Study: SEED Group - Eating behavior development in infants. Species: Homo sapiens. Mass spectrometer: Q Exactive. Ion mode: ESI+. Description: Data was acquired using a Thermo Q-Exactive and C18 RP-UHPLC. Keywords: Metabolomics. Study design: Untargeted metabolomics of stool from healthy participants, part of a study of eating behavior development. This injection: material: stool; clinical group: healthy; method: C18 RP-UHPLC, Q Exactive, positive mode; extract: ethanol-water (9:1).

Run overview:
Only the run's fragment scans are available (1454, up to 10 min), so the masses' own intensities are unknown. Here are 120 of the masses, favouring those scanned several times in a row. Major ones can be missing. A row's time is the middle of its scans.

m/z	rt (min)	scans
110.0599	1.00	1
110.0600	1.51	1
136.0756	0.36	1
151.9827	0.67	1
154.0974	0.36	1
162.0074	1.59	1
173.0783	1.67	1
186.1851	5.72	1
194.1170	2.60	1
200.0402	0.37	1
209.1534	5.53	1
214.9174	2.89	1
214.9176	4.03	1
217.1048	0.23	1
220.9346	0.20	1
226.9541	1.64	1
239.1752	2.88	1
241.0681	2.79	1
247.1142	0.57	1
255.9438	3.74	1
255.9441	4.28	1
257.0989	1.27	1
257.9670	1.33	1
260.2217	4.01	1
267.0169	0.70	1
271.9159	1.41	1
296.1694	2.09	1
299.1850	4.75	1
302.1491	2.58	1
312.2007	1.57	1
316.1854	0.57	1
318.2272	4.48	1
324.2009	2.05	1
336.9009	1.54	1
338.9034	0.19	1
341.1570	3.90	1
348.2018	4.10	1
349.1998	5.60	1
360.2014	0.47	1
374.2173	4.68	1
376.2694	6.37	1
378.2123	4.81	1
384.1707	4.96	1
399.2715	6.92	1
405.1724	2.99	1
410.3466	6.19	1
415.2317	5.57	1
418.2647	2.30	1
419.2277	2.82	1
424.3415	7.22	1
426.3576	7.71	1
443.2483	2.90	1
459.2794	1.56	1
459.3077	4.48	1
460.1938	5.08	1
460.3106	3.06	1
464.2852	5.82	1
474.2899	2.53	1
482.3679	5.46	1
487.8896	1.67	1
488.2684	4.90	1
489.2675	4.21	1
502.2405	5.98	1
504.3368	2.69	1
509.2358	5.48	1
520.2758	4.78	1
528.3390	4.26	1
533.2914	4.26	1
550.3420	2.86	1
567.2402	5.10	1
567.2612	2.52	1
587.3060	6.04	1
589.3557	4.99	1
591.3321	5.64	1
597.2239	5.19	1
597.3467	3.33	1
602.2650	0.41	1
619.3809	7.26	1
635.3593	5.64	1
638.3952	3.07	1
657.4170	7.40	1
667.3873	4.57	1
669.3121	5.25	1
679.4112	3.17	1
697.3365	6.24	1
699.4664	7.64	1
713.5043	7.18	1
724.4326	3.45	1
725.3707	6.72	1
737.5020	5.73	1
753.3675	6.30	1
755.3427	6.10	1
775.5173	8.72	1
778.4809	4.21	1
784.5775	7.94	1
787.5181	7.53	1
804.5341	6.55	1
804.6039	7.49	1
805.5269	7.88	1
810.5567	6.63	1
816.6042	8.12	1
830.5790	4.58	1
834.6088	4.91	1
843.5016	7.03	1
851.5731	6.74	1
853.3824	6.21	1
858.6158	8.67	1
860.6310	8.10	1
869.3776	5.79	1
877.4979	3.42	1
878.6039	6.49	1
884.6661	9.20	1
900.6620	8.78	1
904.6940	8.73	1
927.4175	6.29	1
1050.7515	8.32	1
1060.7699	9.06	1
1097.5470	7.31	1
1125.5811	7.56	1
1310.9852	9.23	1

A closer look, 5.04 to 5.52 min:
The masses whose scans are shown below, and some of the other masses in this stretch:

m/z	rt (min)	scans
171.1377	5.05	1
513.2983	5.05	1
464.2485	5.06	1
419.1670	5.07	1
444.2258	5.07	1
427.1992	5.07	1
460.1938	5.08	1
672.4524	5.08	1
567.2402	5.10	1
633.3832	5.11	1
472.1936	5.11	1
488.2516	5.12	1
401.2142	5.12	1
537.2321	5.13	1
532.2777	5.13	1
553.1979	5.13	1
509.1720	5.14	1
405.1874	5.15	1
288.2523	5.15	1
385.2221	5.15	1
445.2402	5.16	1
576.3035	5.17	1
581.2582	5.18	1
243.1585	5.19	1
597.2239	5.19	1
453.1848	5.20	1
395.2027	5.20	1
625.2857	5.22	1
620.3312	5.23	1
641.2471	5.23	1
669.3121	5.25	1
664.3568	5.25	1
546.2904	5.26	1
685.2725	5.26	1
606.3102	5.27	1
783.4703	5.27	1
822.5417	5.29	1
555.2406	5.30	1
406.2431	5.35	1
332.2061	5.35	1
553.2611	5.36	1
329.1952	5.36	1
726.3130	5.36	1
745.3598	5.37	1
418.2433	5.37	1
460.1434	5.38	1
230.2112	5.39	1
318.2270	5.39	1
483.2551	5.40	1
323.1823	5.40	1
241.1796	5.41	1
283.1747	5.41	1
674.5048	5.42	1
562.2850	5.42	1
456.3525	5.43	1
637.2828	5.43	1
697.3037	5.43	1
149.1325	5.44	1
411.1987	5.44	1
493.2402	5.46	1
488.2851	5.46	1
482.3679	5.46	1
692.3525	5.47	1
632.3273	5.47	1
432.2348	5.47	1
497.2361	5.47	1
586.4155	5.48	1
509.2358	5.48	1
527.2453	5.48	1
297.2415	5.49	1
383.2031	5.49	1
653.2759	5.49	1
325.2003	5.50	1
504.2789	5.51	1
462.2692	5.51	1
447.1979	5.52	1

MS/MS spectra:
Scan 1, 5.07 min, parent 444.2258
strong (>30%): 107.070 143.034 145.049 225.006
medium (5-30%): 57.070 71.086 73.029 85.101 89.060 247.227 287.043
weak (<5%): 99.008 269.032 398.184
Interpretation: Likely formula C18H34O9S ([M+NH4]+, ion C18H38NO9S+). (p = 0.97). Class: Fatty Acyls.
Chance of each structure for C18H34O9S [M+NH4]+: CCCCCCCCCCOCCOCCOC(=O)CC(C(=O)O)S(=O)(=O)O (in silico), p=0.08; CCCCCCCCCCOCCOCCOC(=O)C(CC(=O)O)S(=O)(=O)O (in silico), p=0.05; not listed, p=0.87
Peaks: 57.070 C4H9+; 71.086 C5H11+; 73.029 C3H5O2+; 85.101 C6H13+; 89.060 C4H9O2+; 99.008 C4H3O3+; 107.070 C4H11O3+; 143.034 C6H7O4+; 145.049 C6H9O4+; 225.006 C6H9O7S+; 247.227 C14H31O3+; 287.043 C8H15O9S+; 398.184 C16H32NO8S+ (loss of C2H6O)

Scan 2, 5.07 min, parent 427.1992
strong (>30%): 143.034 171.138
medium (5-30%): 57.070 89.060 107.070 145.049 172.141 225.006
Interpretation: Comes out with scan 1, and the two masses fit one molecule, C18H34O9S, as [M+NH4]+ there and [M+H]+ here. The ion is then C18H35O9S+.
Peaks: 57.070 C4H9+; 89.060 C4H9O2+; 107.070 C4H11O3+; 143.034 C6H7O4+; 145.049 C6H9O4+; 171.138 C10H19O2+; 225.006 C6H9O7S+

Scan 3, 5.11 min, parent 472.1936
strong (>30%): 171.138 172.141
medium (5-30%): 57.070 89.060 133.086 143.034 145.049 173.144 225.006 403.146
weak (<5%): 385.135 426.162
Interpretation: Low-mass fragments fit 89.060 C4H9O2+, 57.070 C4H9+. Often a marker: 89.060 (polyethylene glycol unit); isomers are possible.

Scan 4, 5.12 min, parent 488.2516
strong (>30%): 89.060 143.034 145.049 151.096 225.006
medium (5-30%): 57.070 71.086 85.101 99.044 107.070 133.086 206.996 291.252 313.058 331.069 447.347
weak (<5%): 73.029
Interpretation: Likely formula C20H38O10S ([M+NH4]+, ion C20H42NO10S+). (p = 0.99). Class: Fatty Acyls.
Chance of each structure for C20H38O10S [M+NH4]+: CCCCCCCCCCOCCOCCOCCOC(=O)CC(C(=O)O)S(=O)(=O)O (in silico), p=0.08; CCCCCCCCCCOCCOCCOCCOC(=O)C(CC(=O)O)S(=O)(=O)O (in silico), p=0.06; not listed, p=0.86
Peaks: 57.070 C4H9+; 71.086 C5H11+; 73.029 C3H5O2+; 85.101 C6H13+; 89.060 C4H9O2+; 99.044 C5H7O2+; 107.070 C4H11O3+; 143.034 C6H7O4+; 145.049 C6H9O4+; 151.096 C6H15O4+; 206.996 C6H7O6S+; 225.006 C6H9O7S+; 291.252 C16H35O4+; 331.069 C10H19O10S+

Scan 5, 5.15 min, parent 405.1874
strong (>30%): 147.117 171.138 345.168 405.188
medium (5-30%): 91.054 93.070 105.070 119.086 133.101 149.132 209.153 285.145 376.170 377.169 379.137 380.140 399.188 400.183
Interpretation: Likely formula C20H30O7 ([M+Na]+, ion C20H30NaO7+). (p = 0.96).
Chance of each structure for C20H30O7 [M+Na]+: C=CCCCC(OC(C)=O)C1OCC(C(=C)C)C(OC(C)=O)C1OC(C)=O, p=0.10; not listed, p=0.90
Peaks: 91.054 C7H7+; 93.070 C7H9+; 105.070 C8H9+; 119.086 C9H11+; 147.117 C11H15+; 149.132 C11H17+; 171.138 C10H19O2+; 209.153 C13H21O2+; 285.145 C16H22NaO3+; 345.168 C18H26NaO5+ (loss of C2H4O2); 405.188 precursor

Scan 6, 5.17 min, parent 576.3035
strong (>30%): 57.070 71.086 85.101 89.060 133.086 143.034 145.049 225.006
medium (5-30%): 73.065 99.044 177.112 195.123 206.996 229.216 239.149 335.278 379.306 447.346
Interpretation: Likely formula C24H46O12S ([M+NH4]+, ion C24H50NO12S+). (p = 0.94).
Peaks: 57.070 C4H9+; 71.086 C5H11+; 73.065 C4H9O+; 85.101 C6H13+; 89.060 C4H9O2+; 99.044 C5H7O2+; 143.034 C6H7O4+; 145.049 C6H9O4+; 177.112 C8H17O4+; 195.123 C8H19O5+; 206.996 C6H7O6S+; 225.006 C6H9O7S+; 229.216 C14H29O2+; 239.149 C10H23O6+; 379.306 C20H43O6+

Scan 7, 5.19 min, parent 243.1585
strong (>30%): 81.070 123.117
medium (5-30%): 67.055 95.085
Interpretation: Likely formula C13H22O4 ([M+H]+, ion C13H23O4+). (p = 0.94).
Peaks: 67.055 C5H7+; 81.070 C6H9+; 95.085 C7H11+; 123.117 C9H15+

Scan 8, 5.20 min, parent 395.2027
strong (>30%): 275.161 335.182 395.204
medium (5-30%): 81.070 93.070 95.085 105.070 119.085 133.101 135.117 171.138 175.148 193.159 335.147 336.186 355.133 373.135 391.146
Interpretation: Likely formula C19H32O7 ([M+Na]+, ion C19H32NaO7+). (p = 0.98).
Peaks: 81.070 C6H9+; 93.070 C7H9+; 95.085 C7H11+; 105.070 C8H9+; 119.085 C9H11+; 135.117 C10H15+; 171.138 C10H19O2+; 175.148 C13H19+; 193.159 C13H21O+; 275.161 C15H24NaO3+; 335.147 C16H24NaO6+ (loss of C3H8O); 335.182 C17H28NaO5+ (loss of C2H4O2); 395.204 precursor

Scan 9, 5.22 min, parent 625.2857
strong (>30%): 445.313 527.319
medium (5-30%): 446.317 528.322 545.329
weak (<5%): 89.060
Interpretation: Likely formula C26H50O13S ([M+Na]+, ion C26H50NaO13S+). Another ion of the same compound would help confirm this. (p = 0.89).
Peaks: 89.060 C4H9O2+; 527.319 C26H48NaO9+ (loss of H2O4S); 545.329 C26H50NaO10+ (loss of SO3)

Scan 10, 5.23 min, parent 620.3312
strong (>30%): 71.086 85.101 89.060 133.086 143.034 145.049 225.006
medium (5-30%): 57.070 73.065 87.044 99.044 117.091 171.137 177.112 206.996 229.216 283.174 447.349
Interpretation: Comes out with scan 9, and together they fit one molecule, C26H50O13S, as [M+Na]+ there and [M+NH4]+ here. So this ion is probably C26H54NO13S+.
Chance of each structure for C26H50O13S [M+NH4]+: CCCCCCCCCCOCCOCCOCCOCCOCCOCCOC(=O)C(CC(=O)O)S(=O)(=O)O (in silico), p=0.06; CCCCCCCCCCOCCOCCOCCOCCOCCOCCOC(=O)CC(C(=O)O)S(=O)(=O)O (in silico), p=0.05; not listed, p=0.89
Peaks: 57.070 C4H9+; 71.086 C5H11+; 73.065 C4H9O+; 85.101 C6H13+; 87.044 C4H7O2+; 89.060 C4H9O2+; 99.044 C5H7O2+; 117.091 C6H13O2+; 143.034 C6H7O4+; 145.049 C6H9O4+; 171.137 C10H19O2+; 177.112 C8H17O4+; 206.996 C6H7O6S+; 225.006 C6H9O7S+; 229.216 C14H29O2+; 283.174 C12H27O7+

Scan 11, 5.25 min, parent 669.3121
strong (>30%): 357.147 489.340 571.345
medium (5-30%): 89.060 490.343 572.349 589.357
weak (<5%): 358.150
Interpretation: Tentative composition C28H54NaO14S+. (p = 0.51).
Peaks: 89.060 C4H9O2+; 571.345 C28H52NaO10+ (loss of H2O4S); 589.357 C28H54NaO11+ (loss of SO3)

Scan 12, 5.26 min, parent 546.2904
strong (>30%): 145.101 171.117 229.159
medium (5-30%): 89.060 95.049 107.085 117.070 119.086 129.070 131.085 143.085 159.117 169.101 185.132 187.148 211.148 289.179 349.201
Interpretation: Likely formula C26H40O11 ([M+NH4]+, ion C26H44NO11+). (p = 0.99).
Peaks: 89.060 C4H9O2+; 95.049 C6H7O+; 107.085 C8H11+; 117.070 C9H9+; 119.086 C9H11+; 129.070 C10H9+; 131.085 C10H11+; 143.085 C11H11+; 145.101 C11H13+; 159.117 C12H15+; 169.101 C13H13+; 171.117 C13H15+; 185.132 C14H17+; 187.148 C14H19+; 211.148 C16H19+; 229.159 C16H21O+; 289.179 C18H25O3+; 349.201 C20H29O5+

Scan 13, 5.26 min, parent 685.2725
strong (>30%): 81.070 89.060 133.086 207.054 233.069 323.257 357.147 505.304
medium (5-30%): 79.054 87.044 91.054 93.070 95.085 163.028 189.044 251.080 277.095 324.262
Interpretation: Level 4: C36H39F3N2O8 | [M+H]+.
Peaks: 79.054 C6H7+; 81.070 C6H9+; 87.044 C4H7O2+; 91.054 C7H7+; 93.070 C7H9+; 95.085 C7H11+; 277.095 C15H12F3N2+

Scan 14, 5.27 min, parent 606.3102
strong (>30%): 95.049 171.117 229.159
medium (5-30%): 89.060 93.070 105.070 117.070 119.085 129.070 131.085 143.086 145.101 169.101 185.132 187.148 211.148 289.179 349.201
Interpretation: Likely formula C28H44O13 ([M+NH4]+, ion C28H48NO13+). (p = 0.98).
Peaks: 89.060 C4H9O2+; 93.070 C7H9+; 95.049 C6H7O+; 105.070 C8H9+; 117.070 C9H9+; 119.085 C9H11+; 129.070 C10H9+; 131.085 C10H11+; 143.086 C11H11+; 145.101 C11H13+; 169.101 C13H13+; 171.117 C13H15+; 185.132 C14H17+; 187.148 C14H19+; 211.148 C16H19+; 229.159 C16H21O+; 289.179 C18H25O3+; 349.201 C20H29O5+

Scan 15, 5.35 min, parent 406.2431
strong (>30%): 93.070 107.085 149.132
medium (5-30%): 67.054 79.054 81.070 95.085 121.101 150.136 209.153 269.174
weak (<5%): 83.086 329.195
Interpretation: Likely formula C19H32O8 ([M+NH4]+, ion C19H36NO8+). (p = 1.00). Class: Carboxylic acids and derivatives.
Peaks: 67.054 C5H7+; 79.054 C6H7+; 81.070 C6H9+; 83.086 C6H11+; 93.070 C7H9+; 95.085 C7H11+; 107.085 C8H11+; 121.101 C9H13+; 149.132 C11H17+; 209.153 C13H21O2+; 269.174 C15H25O4+; 329.195 C17H29O6+ (loss of C2H7NO2)

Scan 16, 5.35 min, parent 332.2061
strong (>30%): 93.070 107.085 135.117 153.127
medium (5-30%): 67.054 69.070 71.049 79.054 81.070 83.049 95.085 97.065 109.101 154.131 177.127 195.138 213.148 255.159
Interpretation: Likely formula C16H26O6 ([M+NH4]+, ion C16H30NO6+). (p = 0.97).
Peaks: 67.054 C5H7+; 69.070 C5H9+; 71.049 C4H7O+; 79.054 C6H7+; 81.070 C6H9+; 83.049 C5H7O+; 93.070 C7H9+; 95.085 C7H11+; 97.065 C6H9O+; 107.085 C8H11+; 109.101 C8H13+; 135.117 C10H15+; 153.127 C10H17O+; 177.127 C12H17O+; 195.138 C12H19O2+; 213.148 C12H21O3+; 255.159 C14H23O4+ (loss of C2H7NO2)

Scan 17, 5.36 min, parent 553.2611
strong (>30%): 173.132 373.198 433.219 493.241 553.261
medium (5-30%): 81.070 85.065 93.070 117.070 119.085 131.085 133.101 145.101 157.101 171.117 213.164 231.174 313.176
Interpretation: Likely formula C26H42O11 ([M+Na]+, ion C26H42NaO11+). (p = 0.93).
Peaks: 81.070 C6H9+; 85.065 C5H9O+; 93.070 C7H9+; 117.070 C9H9+; 119.085 C9H11+; 131.085 C10H11+; 145.101 C11H13+; 157.101 C12H13+; 171.117 C13H15+; 173.132 C13H17+; 213.164 C16H21+; 231.174 C16H23O+; 313.176 C18H26NaO3+; 373.198 C20H30NaO5+; 433.219 C22H34NaO7+; 493.241 C24H38NaO9+ (loss of C2H4O2); 553.261 precursor

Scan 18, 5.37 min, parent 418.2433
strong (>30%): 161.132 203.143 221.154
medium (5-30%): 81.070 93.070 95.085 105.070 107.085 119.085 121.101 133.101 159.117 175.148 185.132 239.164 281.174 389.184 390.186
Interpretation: Likely formula C20H32O8 ([M+NH4]+, ion C20H36NO8+). (p = 1.00).
Peaks: 81.070 C6H9+; 93.070 C7H9+; 95.085 C7H11+; 105.070 C8H9+; 107.085 C8H11+; 119.085 C9H11+; 121.101 C9H13+; 159.117 C12H15+; 161.132 C12H17+; 175.148 C13H19+; 185.132 C14H17+; 203.143 C14H19O+; 221.154 C14H21O2+; 239.164 C14H23O3+; 281.174 C16H25O4+

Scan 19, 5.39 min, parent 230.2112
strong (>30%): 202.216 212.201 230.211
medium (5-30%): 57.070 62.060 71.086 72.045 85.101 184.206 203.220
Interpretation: Likely formula C13H27NO2 ([M+H]+, ion C13H28NO2+). (p = 0.95).
Peaks: 57.070 C4H9+; 62.060 C2H8NO+; 71.086 C5H11+; 72.045 C3H6NO+; 85.101 C6H13+; 184.206 C12H26N+ (loss of CH2O2); 202.216 C12H28NO+ (loss of CO); 212.201 C13H26NO+ (loss of H2O); 230.211 precursor

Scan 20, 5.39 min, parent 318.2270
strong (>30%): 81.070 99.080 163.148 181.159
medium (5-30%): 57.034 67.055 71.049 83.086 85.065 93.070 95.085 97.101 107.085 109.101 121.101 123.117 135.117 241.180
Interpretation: Likely formula C16H28O5 ([M+NH4]+, ion C16H32NO5+). (p = 0.93).
Peaks: 57.034 C3H5O+; 67.055 C5H7+; 71.049 C4H7O+; 81.070 C6H9+; 83.086 C6H11+; 85.065 C5H9O+; 93.070 C7H9+; 95.085 C7H11+; 97.101 C7H13+; 99.080 C6H11O+; 107.085 C8H11+; 109.101 C8H13+; 121.101 C9H13+; 123.117 C9H15+; 135.117 C10H15+; 163.148 C12H19+; 181.159 C12H21O+; 241.180 C14H25O3+ (loss of C2H7NO2)

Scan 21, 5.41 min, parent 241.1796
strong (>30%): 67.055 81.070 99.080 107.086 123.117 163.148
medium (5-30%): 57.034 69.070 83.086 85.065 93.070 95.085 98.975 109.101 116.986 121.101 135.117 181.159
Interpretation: Composition C14H25O3+; not identified further. (p = 0.99).
Peaks: 57.034 C3H5O+; 67.055 C5H7+; 69.070 C5H9+; 81.070 C6H9+; 83.086 C6H11+; 85.065 C5H9O+; 93.070 C7H9+; 95.085 C7H11+; 99.080 C6H11O+; 107.086 C8H11+; 109.101 C8H13+; 121.101 C9H13+; 123.117 C9H15+; 135.117 C10H15+; 163.148 C12H19+ (loss of C2H6O3); 181.159 C12H21O+ (loss of C2H4O2)

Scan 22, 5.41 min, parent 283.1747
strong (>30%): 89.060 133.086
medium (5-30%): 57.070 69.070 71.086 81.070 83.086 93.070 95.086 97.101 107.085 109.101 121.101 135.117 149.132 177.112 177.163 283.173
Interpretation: Hexaethylene glycol, OCCOCCOCCOCCOCCOCCO or a close isomer (C12H26O7, [M+H]+). (p = 0.91).
Chance of each structure for C12H26O7 [M+H]+: Hexaethylene glycol, OCCOCCOCCOCCOCCOCCO, p=0.46; not listed, p=0.54
Peaks: 57.070 C4H9+; 69.070 C5H9+; 71.086 C5H11+; 81.070 C6H9+; 83.086 C6H11+; 89.060 C4H9O2+; 93.070 C7H9+; 95.086 C7H11+; 97.101 C7H13+; 107.085 C8H11+; 109.101 C8H13+; 121.101 C9H13+; 135.117 C10H15+; 149.132 C11H17+; 177.112 C8H17O4+; 283.173 precursor

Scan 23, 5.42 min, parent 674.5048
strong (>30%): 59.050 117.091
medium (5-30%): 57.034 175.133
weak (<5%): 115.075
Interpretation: PPG (11), CC(O)COC(C)COC(C)COC(C)COC(C)COC(C)COC(C)COC(C)COC(C)COC(C)COC(C)CO; C33H68O12, [M+NH4]+. No standard was run. (p = 0.94). Class: Organooxygen compounds.
Chance of each structure for C33H68O12 [M+NH4]+: PPG (11), CC(O)COC(C)COC(C)COC(C)COC(C)COC(C)COC(C)COC(C)COC(C)COC(C)COC(C)CO, p=0.94; not listed, p=0.06
Peaks: 57.034 C3H5O+; 59.050 C3H7O+; 115.075 C6H11O2+; 117.091 C6H13O2+; 175.133 C9H19O3+

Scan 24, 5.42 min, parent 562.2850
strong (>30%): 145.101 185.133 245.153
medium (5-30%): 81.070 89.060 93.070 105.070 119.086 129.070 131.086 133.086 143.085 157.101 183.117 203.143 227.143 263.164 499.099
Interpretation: Likely formula C26H40O12 ([M+NH4]+, ion C26H44NO12+). (p = 1.00).
Peaks: 81.070 C6H9+; 89.060 C4H9O2+; 93.070 C7H9+; 105.070 C8H9+; 119.086 C9H11+; 129.070 C10H9+; 131.086 C10H11+; 143.085 C11H11+; 145.101 C11H13+; 157.101 C12H13+; 183.117 C14H15+; 185.133 C14H17+; 203.143 C14H19O+; 227.143 C16H19O+; 245.153 C16H21O2+; 263.164 C16H23O3+

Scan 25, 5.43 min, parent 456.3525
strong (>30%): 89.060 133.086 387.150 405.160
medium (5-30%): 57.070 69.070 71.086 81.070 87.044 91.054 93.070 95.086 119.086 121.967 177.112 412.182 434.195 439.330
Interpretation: Likely formula C22H46O8 ([M+NH4]+, ion C22H50NO8+). (p = 0.98). Class: Organooxygen compounds.
Chance of each structure for C22H46O8 [M+NH4]+: CCCCCCCCOCCOCCOCCOCCOCCOCCOCCO, p=0.26; CCCCC(CC)COCCOCCOCCOCCOCCOCCOCCO, p=0.04; not listed, p=0.70
Peaks: 57.070 C4H9+; 69.070 C5H9+; 71.086 C5H11+; 81.070 C6H9+; 87.044 C4H7O2+; 89.060 C4H9O2+; 91.054 C7H7+; 93.070 C7H9+; 95.086 C7H11+; 119.086 C9H11+; 177.112 C8H17O4+

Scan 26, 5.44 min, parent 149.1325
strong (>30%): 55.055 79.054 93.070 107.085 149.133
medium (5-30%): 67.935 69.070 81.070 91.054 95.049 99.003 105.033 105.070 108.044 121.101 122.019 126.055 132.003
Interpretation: Composition C11H17+; not identified further. Possibly formed in the source. (p = 1.00).
Peaks: 55.055 C4H7+ (loss of C7H10); 69.070 C5H9+ (loss of C6H8); 79.054 C6H7+ (loss of C5H10); 81.070 C6H9+ (loss of C5H8); 91.054 C7H7+ (loss of C4H10); 93.070 C7H9+ (loss of C4H8); 105.070 C8H9+ (loss of C3H8); 107.085 C8H11+ (loss of C3H6); 121.101 C9H13+ (loss of C2H4); 149.133 precursor

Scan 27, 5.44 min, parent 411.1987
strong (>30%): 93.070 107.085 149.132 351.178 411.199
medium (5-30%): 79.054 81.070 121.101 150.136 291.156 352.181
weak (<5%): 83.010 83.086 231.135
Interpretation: Likely formula C19H32O8 ([M+Na]+, ion C19H32NaO8+). (p = 0.99). Class: Carboxylic acids and derivatives.
Peaks: 79.054 C6H7+; 81.070 C6H9+; 83.010 C2H4NaO2+; 83.086 C6H11+; 93.070 C7H9+; 107.085 C8H11+; 121.101 C9H13+; 149.132 C11H17+; 231.135 C13H20NaO2+; 291.156 C15H24NaO4+; 351.178 C17H28NaO6+ (loss of C2H4O2); 411.199 precursor

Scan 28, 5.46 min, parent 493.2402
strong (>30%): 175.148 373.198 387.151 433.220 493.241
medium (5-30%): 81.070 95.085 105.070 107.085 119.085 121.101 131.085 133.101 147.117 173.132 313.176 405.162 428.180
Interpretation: Likely formula C24H38O9 ([M+Na]+, ion C24H38NaO9+). (p = 0.91).
Peaks: 81.070 C6H9+; 95.085 C7H11+; 105.070 C8H9+; 107.085 C8H11+; 119.085 C9H11+; 121.101 C9H13+; 131.085 C10H11+; 147.117 C11H15+; 173.132 C13H17+; 175.148 C13H19+; 313.176 C18H26NaO3+; 373.198 C20H30NaO5+; 433.220 C22H34NaO7+ (loss of C2H4O2); 493.241 precursor

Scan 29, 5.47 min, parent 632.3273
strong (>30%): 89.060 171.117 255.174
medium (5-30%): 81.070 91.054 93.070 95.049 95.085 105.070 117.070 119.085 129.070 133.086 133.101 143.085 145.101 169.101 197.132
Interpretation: Likely formula C30H46O13 ([M+NH4]+, ion C30H50NO13+). (p = 0.96).
Peaks: 81.070 C6H9+; 89.060 C4H9O2+; 91.054 C7H7+; 93.070 C7H9+; 95.049 C6H7O+; 95.085 C7H11+; 105.070 C8H9+; 117.070 C9H9+; 119.085 C9H11+; 129.070 C10H9+; 143.085 C11H11+; 145.101 C11H13+; 169.101 C13H13+; 171.117 C13H15+; 197.132 C15H17+; 255.174 C18H23O+

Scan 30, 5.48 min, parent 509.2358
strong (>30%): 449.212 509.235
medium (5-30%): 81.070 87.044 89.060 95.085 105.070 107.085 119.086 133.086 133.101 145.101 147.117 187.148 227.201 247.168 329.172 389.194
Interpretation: Likely formula C24H38O10 ([M+Na]+, ion C24H38NaO10+). (p = 0.92).
Peaks: 81.070 C6H9+; 87.044 C4H7O2+; 89.060 C4H9O2+; 95.085 C7H11+; 105.070 C8H9+; 107.085 C8H11+; 119.086 C9H11+; 145.101 C11H13+; 147.117 C11H15+; 187.148 C14H19+; 227.201 C14H27O2+; 329.172 C18H26NaO4+; 449.212 C22H34NaO8+ (loss of C2H4O2); 509.235 precursor

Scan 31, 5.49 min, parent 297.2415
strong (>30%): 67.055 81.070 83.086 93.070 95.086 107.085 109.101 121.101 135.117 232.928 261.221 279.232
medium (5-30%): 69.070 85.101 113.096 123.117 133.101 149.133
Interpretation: Composition C18H33O3+; not identified further. (p = 1.00).
Peaks: 67.055 C5H7+; 69.070 C5H9+; 81.070 C6H9+; 83.086 C6H11+; 85.101 C6H13+; 93.070 C7H9+; 95.086 C7H11+; 107.085 C8H11+; 109.101 C8H13+; 113.096 C7H13O+; 121.101 C9H13+; 123.117 C9H15+; 135.117 C10H15+; 149.133 C11H17+; 261.221 C18H29O+ (loss of 2 H2O); 279.232 C18H31O2+ (loss of H2O)

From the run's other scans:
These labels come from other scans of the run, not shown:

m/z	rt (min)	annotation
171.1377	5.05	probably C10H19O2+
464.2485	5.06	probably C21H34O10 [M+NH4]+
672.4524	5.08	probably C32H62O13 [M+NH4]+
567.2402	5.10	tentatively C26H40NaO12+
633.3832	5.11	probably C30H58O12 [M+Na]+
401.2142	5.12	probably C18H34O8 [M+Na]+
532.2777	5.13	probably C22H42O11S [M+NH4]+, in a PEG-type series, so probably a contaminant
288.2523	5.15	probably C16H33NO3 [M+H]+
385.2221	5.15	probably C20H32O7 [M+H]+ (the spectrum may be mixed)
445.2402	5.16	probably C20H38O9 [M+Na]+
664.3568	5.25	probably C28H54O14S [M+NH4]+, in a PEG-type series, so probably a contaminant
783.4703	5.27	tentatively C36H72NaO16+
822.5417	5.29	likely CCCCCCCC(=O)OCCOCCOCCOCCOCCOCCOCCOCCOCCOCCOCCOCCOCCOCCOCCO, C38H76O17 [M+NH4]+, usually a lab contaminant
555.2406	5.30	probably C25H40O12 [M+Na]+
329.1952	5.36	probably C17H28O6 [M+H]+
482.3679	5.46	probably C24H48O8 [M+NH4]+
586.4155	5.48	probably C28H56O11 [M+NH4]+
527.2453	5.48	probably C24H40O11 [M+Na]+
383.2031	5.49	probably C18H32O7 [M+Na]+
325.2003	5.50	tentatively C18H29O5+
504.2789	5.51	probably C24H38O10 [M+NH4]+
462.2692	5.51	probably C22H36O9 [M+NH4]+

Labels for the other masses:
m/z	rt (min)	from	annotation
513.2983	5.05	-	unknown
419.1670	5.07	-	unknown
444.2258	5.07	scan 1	probably C18H34O9S [M+NH4]+, in a PEG-type series, so probably a contaminant
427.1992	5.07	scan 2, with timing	probably [M+H]+ of the molecule that gives 444.2258 (C18H34O9S), in a PEG-type series, so probably a contaminant
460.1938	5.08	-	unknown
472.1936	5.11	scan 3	unknown
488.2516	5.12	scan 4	probably C20H38O10S [M+NH4]+, in a PEG-type series, so probably a contaminant
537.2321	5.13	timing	probably [M+Na]+ of the molecule that gives 532.2777 (C22H42O11S), in a PEG-type series, so probably a contaminant
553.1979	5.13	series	probably an ethoxylated polymer, in a series 44.026 Da apart in neutral mass
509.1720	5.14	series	probably an ethoxylated polymer, in a series 44.026 Da apart in neutral mass
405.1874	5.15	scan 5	probably C20H30O7 [M+Na]+
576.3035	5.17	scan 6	probably C24H46O12S [M+NH4]+, in a PEG-type series, so probably a contaminant
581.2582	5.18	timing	probably [M+Na]+ of the molecule that gives 576.3035 (C24H46O12S), in a PEG-type series, so probably a contaminant
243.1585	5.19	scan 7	probably C13H22O4 [M+H]+
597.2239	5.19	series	probably an ethoxylated polymer, in a series 44.026 Da apart in neutral mass
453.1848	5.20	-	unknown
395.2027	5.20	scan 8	probably C19H32O7 [M+Na]+
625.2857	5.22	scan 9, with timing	probably [M+Na]+ of the molecule that gives 620.3312 (C26H50O13S), in a PEG-type series, so probably a contaminant
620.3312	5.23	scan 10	probably C26H50O13S [M+NH4]+, in a PEG-type series, so probably a contaminant
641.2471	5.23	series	probably an ethoxylated polymer, in a series 44.026 Da apart in neutral mass
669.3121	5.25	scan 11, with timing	probably [M+Na]+ of the molecule that gives 664.3568 (C28H54O14S), in a PEG-type series, so probably a contaminant
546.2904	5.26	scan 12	probably C26H40O11 [M+NH4]+
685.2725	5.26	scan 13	probably C36H39F3N2O8 [M+H]+
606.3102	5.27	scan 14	probably C28H44O13 [M+NH4]+
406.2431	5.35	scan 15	probably C19H32O8 [M+NH4]+
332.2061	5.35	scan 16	probably C16H26O6 [M+NH4]+
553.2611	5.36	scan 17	probably C26H42O11 [M+Na]+
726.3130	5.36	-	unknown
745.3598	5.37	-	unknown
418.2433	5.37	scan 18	probably C20H32O8 [M+NH4]+
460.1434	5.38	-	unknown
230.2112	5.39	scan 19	probably C13H27NO2 [M+H]+
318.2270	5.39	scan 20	probably C16H28O5 [M+NH4]+
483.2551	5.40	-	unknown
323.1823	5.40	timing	probably [M+Na]+ of the molecule that gives 318.2270 (C16H28O5)
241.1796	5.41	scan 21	C14H25O3+
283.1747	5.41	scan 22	Hexaethylene glycol or an isomer, C12H26O7 [M+H]+, usually a lab contaminant
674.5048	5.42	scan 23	PPG (11), C33H68O12 [M+NH4]+, usually a lab contaminant
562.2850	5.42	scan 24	probably C26H40O12 [M+NH4]+
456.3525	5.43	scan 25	probably C22H46O8 [M+NH4]+
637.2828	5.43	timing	probably [M+Na]+ of the molecule that gives 632.3273 (C30H46O13)
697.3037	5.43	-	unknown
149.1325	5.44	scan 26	C11H17+
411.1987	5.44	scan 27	probably C19H32O8 [M+Na]+
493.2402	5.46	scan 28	probably C24H38O9 [M+Na]+
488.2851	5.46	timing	probably [M+NH4]+ of the molecule that gives 493.2402 (C24H38O9)
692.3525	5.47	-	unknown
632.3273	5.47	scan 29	probably C30H46O13 [M+NH4]+
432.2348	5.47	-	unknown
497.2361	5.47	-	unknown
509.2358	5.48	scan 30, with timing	probably [M+Na]+ of the molecule that gives 504.2789 (C24H38O10)
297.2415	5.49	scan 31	C18H33O3+
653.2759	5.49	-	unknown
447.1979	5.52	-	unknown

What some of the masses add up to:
- At 5.07 min, 2 masses probably come from one molecule, C18H34O9S, in a PEG-type series, so probably a contaminant: 444.2258 [M+NH4]+ and 427.1992 [M+H]+.
- At 5.13 min, 2 masses probably come from one molecule, C22H42O11S, in a PEG-type series, so probably a contaminant: 532.2777 [M+NH4]+ and 537.2321 [M+Na]+.
- At 5.17 min, 2 masses probably come from one molecule, C24H46O12S, in a PEG-type series, so probably a contaminant: 576.3035 [M+NH4]+ and 581.2582 [M+Na]+.
- At 5.23 min, 2 masses probably come from one molecule, C26H50O13S, in a PEG-type series, so probably a contaminant: 620.3312 [M+NH4]+ and 625.2857 [M+Na]+.
- At 5.25 min, 2 masses probably come from one molecule, C28H54O14S, in a PEG-type series, so probably a contaminant: 664.3568 [M+NH4]+ and 669.3121 [M+Na]+.
- At 5.39 min, 2 masses probably come from one molecule, C16H28O5: 318.2270 [M+NH4]+ and 323.1823 [M+Na]+.
- At 5.46 min, 2 masses probably come from one molecule, C24H38O9: 493.2402 [M+Na]+ and 488.2851 [M+NH4]+.
- At 5.47 min, 2 masses probably come from one molecule, C30H46O13: 632.3273 [M+NH4]+ and 637.2828 [M+Na]+.
- At 5.51 min, 2 masses probably come from one molecule, C24H38O10: 504.2789 [M+NH4]+ and 509.2358 [M+Na]+.